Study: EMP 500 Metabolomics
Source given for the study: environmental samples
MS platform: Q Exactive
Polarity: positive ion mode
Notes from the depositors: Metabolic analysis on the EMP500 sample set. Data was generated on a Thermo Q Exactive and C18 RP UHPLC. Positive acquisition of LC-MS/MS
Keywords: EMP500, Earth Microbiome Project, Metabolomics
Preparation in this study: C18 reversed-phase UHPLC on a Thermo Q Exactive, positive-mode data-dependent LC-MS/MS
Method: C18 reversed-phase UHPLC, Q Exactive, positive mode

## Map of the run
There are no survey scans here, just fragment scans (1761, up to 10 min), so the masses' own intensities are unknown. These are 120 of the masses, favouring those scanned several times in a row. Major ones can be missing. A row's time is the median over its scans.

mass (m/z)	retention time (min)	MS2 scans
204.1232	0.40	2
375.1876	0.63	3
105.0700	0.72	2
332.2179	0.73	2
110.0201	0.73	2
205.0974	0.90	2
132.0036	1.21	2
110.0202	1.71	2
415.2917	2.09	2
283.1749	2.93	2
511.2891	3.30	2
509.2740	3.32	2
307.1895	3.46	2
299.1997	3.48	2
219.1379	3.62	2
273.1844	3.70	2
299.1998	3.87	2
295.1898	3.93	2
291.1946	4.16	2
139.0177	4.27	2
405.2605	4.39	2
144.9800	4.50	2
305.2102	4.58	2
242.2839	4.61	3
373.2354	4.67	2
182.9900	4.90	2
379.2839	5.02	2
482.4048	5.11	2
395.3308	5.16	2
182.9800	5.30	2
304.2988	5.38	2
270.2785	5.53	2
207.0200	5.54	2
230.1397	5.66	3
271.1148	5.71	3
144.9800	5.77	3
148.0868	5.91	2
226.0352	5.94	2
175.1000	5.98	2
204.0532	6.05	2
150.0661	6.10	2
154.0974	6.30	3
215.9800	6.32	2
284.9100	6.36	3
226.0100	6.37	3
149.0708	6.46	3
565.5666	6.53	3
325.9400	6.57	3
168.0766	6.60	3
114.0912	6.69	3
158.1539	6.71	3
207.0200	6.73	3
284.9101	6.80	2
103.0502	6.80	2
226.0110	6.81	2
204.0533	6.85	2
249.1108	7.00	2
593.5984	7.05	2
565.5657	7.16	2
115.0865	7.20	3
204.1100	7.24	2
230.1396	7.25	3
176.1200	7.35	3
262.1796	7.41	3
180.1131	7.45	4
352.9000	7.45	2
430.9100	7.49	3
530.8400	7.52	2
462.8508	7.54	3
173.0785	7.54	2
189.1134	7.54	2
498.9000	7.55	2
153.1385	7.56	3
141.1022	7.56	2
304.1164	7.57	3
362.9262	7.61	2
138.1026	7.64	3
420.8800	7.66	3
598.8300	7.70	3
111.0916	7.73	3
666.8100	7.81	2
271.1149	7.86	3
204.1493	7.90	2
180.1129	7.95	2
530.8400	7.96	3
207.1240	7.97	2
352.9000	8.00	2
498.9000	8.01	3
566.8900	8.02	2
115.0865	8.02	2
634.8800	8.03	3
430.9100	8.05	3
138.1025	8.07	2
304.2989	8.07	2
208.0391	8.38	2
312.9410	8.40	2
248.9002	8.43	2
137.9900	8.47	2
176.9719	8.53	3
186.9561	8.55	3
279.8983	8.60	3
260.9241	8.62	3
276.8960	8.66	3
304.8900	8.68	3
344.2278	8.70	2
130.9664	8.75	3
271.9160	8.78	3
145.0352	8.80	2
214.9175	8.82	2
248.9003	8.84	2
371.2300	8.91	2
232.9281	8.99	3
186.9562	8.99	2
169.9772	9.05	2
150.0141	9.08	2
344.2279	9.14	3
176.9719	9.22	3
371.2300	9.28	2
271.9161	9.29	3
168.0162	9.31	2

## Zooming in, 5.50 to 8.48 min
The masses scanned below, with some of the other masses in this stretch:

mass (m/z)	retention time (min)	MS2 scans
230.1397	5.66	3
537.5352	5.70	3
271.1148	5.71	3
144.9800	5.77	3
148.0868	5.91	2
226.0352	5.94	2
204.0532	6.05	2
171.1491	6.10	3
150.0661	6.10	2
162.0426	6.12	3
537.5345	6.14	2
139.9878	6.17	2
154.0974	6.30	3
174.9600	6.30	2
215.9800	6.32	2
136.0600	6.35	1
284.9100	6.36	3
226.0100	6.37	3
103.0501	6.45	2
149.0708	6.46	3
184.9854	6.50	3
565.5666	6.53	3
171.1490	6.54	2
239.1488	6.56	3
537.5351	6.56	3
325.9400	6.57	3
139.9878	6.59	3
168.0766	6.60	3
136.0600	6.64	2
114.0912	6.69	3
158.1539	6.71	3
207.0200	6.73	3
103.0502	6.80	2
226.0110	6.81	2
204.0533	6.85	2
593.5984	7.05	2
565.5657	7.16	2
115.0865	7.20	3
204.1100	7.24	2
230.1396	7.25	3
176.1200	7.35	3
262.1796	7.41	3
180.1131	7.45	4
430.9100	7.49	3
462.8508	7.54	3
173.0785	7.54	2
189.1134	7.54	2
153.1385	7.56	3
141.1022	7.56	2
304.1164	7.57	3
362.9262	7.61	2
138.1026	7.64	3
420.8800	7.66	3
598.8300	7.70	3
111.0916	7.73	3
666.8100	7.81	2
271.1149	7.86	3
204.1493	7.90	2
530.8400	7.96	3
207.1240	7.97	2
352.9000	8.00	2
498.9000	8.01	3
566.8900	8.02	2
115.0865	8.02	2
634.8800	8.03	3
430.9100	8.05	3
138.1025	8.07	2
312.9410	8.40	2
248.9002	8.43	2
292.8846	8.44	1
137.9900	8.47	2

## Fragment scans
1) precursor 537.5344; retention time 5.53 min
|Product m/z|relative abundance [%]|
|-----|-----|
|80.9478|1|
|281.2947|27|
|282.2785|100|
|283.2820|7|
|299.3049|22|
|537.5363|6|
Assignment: Tentatively N-[2-(hexadecanoylamino)ethyl]hexadecanamide, CCCCCCCCCCCCCCCC(=O)NCCNC(=O)CCCCCCCCCCCCCCC or a related isomer (C34H68N2O2, [M+H]+).
Peaks: 281.2947: C18H37N2+; 282.2785: C18H36NO+; 299.3049: C18H39N2O+; 537.5363: C34H69N2O2+ precursor

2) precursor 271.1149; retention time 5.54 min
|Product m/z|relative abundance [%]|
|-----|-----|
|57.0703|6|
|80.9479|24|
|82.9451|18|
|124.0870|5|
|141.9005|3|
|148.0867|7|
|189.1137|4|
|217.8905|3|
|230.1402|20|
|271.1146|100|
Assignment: Reads as inorganic or metal-containing ion. This scan alone may not settle the call.

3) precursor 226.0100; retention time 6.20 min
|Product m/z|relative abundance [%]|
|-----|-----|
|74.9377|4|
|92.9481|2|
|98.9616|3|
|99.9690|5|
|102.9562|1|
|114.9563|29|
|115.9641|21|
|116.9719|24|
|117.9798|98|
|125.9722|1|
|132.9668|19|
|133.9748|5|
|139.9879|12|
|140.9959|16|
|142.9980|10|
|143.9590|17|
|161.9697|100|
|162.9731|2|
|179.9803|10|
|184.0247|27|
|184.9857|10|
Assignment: Reads as inorganic or metal-containing ion.

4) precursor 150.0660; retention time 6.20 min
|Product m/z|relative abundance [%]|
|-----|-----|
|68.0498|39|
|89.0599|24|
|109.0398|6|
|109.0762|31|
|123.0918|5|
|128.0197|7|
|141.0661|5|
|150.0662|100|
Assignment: Ion formula probably C7H8N3O+.

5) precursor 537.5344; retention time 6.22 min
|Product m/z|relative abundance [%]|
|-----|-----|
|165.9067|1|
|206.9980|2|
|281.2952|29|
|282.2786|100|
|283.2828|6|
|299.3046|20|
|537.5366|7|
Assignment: Tentatively N-[2-(hexadecanoylamino)ethyl]hexadecanamide, CCCCCCCCCCCCCCCC(=O)NCCNC(=O)CCCCCCCCCCCCCCC or a related isomer (C34H68N2O2, [M+H]+).
Peaks: 281.2952: C18H37N2+; 282.2786: C18H36NO+; 299.3046: C18H39N2O+; 537.5366: C34H69N2O2+ precursor

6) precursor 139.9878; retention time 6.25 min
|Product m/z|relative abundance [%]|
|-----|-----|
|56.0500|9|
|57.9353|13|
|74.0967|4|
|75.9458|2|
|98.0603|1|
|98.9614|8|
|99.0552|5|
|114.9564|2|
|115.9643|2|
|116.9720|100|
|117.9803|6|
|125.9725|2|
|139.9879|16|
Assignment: Reads as inorganic or metal-containing ion. This scan alone may not settle the call.

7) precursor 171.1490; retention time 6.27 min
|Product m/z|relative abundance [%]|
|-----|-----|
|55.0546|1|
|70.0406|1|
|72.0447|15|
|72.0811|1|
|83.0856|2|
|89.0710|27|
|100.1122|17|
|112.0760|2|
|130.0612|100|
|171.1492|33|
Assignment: Likely formula C9H18N2O ([M+H]+, ion C9H19N2O+). Some main peaks are unassigned, so the spectrum may be mixed.

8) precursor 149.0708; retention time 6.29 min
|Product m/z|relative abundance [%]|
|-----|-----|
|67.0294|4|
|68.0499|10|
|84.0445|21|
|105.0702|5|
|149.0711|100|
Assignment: Likely formula C8H8N2O ([M+H]+, ion C8H9N2O+).
Peaks: 67.0294: C3H3N2+ loss of C5H6O; 68.0499: C4H6N+ loss of C4H3NO; 84.0445: C4H6NO+ loss of C4H3N; 149.0711: C8H9N2O+ precursor

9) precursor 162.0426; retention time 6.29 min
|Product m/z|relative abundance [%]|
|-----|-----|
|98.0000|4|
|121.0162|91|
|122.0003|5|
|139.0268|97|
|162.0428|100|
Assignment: Reads as calcium adduct ion (CaC2H10N4O2+).

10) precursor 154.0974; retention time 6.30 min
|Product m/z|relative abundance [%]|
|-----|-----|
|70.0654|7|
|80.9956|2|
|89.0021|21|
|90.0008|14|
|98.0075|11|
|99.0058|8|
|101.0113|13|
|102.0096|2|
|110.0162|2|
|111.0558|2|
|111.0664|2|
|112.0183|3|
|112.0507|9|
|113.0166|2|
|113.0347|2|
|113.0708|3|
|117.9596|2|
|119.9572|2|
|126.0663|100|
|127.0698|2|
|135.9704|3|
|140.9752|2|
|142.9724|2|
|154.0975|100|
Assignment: Likely formula C7H11N3O ([M+H]+, ion C7H12N3O+).
Peaks: 70.0654: C4H8N+ loss of C3H4N2O; 112.0507: C4H6N3O+ loss of C3H6; 126.0663: C5H8N3O+ loss of C2H4; 154.0975: C7H12N3O+ precursor

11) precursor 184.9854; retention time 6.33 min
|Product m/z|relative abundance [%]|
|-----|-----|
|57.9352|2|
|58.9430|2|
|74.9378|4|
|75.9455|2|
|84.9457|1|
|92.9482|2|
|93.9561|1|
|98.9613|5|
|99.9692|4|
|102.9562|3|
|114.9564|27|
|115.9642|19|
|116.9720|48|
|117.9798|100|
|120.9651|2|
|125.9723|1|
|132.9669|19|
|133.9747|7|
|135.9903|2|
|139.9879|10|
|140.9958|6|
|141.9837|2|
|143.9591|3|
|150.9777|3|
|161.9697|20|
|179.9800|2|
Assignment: Reads as inorganic or metal-containing ion.

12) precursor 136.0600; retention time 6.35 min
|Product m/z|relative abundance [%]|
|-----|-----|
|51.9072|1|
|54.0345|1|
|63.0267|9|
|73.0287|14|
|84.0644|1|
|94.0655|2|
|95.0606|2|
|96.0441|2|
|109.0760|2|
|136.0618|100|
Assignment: Ion formula probably C4H10NO4+. This scan alone may not settle the call.

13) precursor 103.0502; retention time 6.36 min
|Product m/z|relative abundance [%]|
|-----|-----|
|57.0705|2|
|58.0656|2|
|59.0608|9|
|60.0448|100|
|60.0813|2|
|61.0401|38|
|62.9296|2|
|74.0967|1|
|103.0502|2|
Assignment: Likely Acetylurea, CC(=O)NC(N)=O (C3H6N2O2, [M+H]+).
Candidates for C3H6N2O2 [M+H]+, with the chance of each: Acetylurea, CC(=O)NC(N)=O, p=0.80; other, p=0.20
Peaks: 59.0608: C2H7N2+ loss of CO2; 60.0448: C2H6NO+ loss of HNCO; 103.0502: C3H7N2O2+ precursor

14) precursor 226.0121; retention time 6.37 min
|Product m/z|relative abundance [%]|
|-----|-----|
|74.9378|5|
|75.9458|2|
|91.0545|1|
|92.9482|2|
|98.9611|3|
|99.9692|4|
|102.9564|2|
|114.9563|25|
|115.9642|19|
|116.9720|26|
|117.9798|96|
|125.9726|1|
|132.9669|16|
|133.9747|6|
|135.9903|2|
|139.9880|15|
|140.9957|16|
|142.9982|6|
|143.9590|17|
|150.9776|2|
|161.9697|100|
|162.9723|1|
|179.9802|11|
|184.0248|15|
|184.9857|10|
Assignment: Reads as inorganic or metal-containing ion.

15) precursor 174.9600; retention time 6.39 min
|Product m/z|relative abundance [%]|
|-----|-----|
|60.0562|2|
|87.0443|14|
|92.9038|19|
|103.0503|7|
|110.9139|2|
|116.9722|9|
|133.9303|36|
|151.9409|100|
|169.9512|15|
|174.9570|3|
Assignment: Reads as inorganic or metal-containing ion.

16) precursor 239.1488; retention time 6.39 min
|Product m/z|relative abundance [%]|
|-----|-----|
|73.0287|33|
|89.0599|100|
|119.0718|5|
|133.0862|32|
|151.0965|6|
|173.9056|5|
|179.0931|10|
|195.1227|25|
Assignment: Likely pentaethylene glycol, OCCOCCOCCOCCOCCO (C10H22O6, [M+H]+).
Candidates for C10H22O6 [M+H]+, with the chance of each: pentaethylene glycol, OCCOCCOCCOCCOCCO, p=0.87; other, p=0.13
Peaks: 73.0287: C3H5O2+; 89.0599: C4H9O2+ from *CCOCCO; 133.0862: C6H13O3+ from *CCOCCOCCO; 151.0965: C6H15O4+ from *OCCOCCOCCO; 195.1227: C8H19O5+ loss of C2H4O

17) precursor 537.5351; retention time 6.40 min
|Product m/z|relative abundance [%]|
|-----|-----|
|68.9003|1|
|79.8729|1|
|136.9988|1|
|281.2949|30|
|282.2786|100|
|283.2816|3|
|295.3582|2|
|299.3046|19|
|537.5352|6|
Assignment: Likely N-[2-(hexadecanoylamino)ethyl]hexadecanamide, CCCCCCCCCCCCCCCC(=O)NCCNC(=O)CCCCCCCCCCCCCCC or a close isomer (C34H68N2O2, [M+H]+).
Peaks: 281.2949: C18H37N2+; 282.2786: C18H36NO+; 299.3046: C18H39N2O+; 537.5352: C34H69N2O2+ precursor

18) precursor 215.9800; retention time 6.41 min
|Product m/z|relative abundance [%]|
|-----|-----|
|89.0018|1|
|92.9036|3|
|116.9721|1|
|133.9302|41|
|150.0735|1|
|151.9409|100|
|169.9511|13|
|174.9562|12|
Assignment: Reads as inorganic or metal-containing ion.

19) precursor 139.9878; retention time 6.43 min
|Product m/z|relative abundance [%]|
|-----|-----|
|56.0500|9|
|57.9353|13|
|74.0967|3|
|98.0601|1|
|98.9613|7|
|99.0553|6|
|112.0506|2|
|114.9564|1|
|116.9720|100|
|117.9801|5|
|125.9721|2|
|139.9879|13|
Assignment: Reads as inorganic or metal-containing ion. This scan alone may not settle the call.

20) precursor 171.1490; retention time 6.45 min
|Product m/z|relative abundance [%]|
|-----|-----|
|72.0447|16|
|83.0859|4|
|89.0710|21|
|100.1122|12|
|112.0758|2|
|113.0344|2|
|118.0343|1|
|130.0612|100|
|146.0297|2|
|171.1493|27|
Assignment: Likely formula C9H18N2O ([M+H]+, ion C9H19N2O+). Some main peaks are unassigned, so the spectrum may be mixed.

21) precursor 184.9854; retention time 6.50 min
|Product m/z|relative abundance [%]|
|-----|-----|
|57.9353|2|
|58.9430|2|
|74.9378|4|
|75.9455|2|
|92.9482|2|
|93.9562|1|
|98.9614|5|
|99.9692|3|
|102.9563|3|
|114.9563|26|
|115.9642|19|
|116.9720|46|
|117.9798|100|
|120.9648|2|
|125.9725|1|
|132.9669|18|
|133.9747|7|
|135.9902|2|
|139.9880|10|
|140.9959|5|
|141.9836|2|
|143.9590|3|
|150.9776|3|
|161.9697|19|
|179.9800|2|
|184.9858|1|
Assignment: Reads as inorganic or metal-containing ion.

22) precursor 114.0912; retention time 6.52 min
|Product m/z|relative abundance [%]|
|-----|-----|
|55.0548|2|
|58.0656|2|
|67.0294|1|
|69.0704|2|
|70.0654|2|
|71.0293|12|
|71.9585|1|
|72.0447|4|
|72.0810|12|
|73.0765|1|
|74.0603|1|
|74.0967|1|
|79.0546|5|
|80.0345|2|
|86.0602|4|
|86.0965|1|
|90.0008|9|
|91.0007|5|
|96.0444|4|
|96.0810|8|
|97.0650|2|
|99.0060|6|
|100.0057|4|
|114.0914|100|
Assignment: Likely formula C6H11NO ([M+H]+, ion C6H12NO+).

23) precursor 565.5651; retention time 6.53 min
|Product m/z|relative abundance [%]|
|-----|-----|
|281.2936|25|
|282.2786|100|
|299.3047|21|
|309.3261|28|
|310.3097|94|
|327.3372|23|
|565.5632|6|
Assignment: Likely N-[2-(hexadecanoylamino)ethyl]octadecanamide, CCCCCCCCCCCCCCCCCC(=O)NCCNC(=O)CCCCCCCCCCCCCCC or a close isomer (C36H72N2O2, [M+H]+). Class: Fatty Acyls.
Peaks: 281.2936: C18H37N2+; 282.2786: C18H36NO+; 299.3047: C18H39N2O+; 309.3261: C20H41N2+; 310.3097: C20H40NO+; 327.3372: C20H43N2O+; 565.5632: C36H73N2O2+ precursor

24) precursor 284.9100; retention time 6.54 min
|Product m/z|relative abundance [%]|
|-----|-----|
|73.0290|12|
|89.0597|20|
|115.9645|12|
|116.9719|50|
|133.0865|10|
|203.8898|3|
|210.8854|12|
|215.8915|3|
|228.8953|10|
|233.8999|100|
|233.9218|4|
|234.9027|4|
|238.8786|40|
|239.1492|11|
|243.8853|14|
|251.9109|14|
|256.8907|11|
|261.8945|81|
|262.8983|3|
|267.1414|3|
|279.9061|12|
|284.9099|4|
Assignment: Reads as inorganic or metal-containing ion.

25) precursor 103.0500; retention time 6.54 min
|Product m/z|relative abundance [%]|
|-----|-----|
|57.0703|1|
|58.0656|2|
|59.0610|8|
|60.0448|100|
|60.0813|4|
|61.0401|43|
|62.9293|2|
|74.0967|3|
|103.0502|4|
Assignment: Likely Acetylurea, CC(=O)NC(N)=O (C3H6N2O2, [M+H]+).
Candidates for C3H6N2O2 [M+H]+, with the chance of each: Acetylurea, CC(=O)NC(N)=O, p=0.80; other, p=0.20
Peaks: 59.0610: C2H7N2+ loss of CO2; 60.0448: C2H6NO+ loss of HNCO; 103.0502: C3H7N2O2+ precursor

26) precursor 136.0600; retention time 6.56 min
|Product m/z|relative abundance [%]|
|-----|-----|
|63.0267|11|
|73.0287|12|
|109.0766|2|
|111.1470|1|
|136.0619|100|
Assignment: Ion formula probably C4H10NO4+. This scan alone may not settle the call.

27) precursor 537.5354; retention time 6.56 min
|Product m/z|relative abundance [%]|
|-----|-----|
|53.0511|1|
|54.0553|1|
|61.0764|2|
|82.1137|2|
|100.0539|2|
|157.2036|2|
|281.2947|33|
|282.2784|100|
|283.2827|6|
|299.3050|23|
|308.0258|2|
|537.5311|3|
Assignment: Tentatively N-[2-(hexadecanoylamino)ethyl]hexadecanamide, CCCCCCCCCCCCCCCC(=O)NCCNC(=O)CCCCCCCCCCCCCCC or a related isomer (C34H68N2O2, [M+H]+).
Peaks: 281.2947: C18H37N2+; 282.2784: C18H36NO+; 299.3050: C18H39N2O+; 537.5311: C34H69N2O2+ precursor

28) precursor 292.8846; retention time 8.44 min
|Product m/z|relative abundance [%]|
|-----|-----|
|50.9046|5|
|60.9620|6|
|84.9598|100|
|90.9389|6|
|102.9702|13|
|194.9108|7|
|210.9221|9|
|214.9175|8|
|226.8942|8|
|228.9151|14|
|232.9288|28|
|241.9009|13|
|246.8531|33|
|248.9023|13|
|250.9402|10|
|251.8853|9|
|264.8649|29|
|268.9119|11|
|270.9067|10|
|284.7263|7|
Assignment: Reads as inorganic or metal-containing ion.

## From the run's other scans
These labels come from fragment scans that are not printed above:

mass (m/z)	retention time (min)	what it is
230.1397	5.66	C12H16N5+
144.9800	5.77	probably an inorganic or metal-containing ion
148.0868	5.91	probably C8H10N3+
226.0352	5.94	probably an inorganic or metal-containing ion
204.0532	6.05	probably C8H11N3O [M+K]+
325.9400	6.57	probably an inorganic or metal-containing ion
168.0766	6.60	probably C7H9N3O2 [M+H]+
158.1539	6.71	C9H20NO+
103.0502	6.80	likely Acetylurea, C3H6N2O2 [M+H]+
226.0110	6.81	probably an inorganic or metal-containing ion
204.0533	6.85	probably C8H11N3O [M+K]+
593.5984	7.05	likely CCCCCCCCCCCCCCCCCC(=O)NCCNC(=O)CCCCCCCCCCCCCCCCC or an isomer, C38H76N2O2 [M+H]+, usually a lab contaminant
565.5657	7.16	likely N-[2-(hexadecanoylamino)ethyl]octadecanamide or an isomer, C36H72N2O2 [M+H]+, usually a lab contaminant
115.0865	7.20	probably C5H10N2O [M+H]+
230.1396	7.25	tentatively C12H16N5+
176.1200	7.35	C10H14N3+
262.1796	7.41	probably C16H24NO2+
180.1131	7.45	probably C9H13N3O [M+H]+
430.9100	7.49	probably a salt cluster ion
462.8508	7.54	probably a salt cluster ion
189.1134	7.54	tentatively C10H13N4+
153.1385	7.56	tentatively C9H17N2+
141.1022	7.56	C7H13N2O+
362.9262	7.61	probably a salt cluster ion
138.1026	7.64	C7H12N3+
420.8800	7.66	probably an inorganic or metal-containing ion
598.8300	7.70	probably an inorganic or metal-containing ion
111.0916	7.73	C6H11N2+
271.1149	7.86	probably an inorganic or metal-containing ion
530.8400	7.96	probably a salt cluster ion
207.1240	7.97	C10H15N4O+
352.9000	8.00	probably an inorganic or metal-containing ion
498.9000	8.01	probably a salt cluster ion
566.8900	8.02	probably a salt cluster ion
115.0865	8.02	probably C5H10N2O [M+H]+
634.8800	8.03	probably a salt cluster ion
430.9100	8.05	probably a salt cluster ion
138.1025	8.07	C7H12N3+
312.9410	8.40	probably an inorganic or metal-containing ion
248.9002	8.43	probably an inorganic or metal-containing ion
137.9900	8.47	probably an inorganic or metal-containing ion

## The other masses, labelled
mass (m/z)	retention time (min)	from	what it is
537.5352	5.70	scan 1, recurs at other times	tentatively N-[2-(hexadecanoylamino)ethyl]hexadecanamide or an isomer, C34H68N2O2 [M+H]+, usually a lab contaminant (perhaps background, or a peak's tail)
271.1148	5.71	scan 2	probably an inorganic or metal-containing ion
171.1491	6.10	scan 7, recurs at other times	probably C9H18N2O [M+H]+ (the spectrum may be mixed) (perhaps background, or a peak's tail)
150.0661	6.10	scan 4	tentatively C7H8N3O+
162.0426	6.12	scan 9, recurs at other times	probably a calcium adduct ion (perhaps background, or a peak's tail)
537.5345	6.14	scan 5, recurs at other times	tentatively N-[2-(hexadecanoylamino)ethyl]hexadecanamide or an isomer, C34H68N2O2 [M+H]+, usually a lab contaminant (perhaps background, or a peak's tail)
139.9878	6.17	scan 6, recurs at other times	probably an inorganic or metal-containing ion (perhaps background, or a peak's tail)
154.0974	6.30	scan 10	probably C7H11N3O [M+H]+
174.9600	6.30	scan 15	probably an inorganic or metal-containing ion
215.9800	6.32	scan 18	probably an inorganic or metal-containing ion
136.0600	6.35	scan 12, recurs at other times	tentatively C4H10NO4+ (perhaps background, or a peak's tail)
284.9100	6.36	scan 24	probably an inorganic or metal-containing ion
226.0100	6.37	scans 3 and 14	probably an inorganic or metal-containing ion
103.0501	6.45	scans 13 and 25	likely Acetylurea, C3H6N2O2 [M+H]+
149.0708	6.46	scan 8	probably C8H8N2O [M+H]+
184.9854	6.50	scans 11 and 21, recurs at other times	probably an inorganic or metal-containing ion (perhaps background, or a peak's tail)
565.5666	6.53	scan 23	likely N-[2-(hexadecanoylamino)ethyl]octadecanamide or an isomer, C36H72N2O2 [M+H]+, usually a lab contaminant
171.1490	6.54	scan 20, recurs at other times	probably C9H18N2O [M+H]+ (the spectrum may be mixed) (perhaps background, or a peak's tail)
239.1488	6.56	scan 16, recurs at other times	likely pentaethylene glycol, C10H22O6 [M+H]+, usually a lab contaminant (perhaps background, or a peak's tail)
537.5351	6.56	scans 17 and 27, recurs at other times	likely N-[2-(hexadecanoylamino)ethyl]hexadecanamide or an isomer, C34H68N2O2 [M+H]+, usually a lab contaminant (perhaps background, or a peak's tail)
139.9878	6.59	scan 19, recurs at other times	probably an inorganic or metal-containing ion (perhaps background, or a peak's tail)
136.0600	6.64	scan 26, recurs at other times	tentatively C4H10NO4+ (perhaps background, or a peak's tail)
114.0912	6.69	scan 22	probably C6H11NO [M+H]+
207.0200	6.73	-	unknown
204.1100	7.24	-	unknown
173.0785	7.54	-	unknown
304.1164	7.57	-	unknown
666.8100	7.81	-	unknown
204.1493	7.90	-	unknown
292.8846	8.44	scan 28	probably an inorganic or metal-containing ion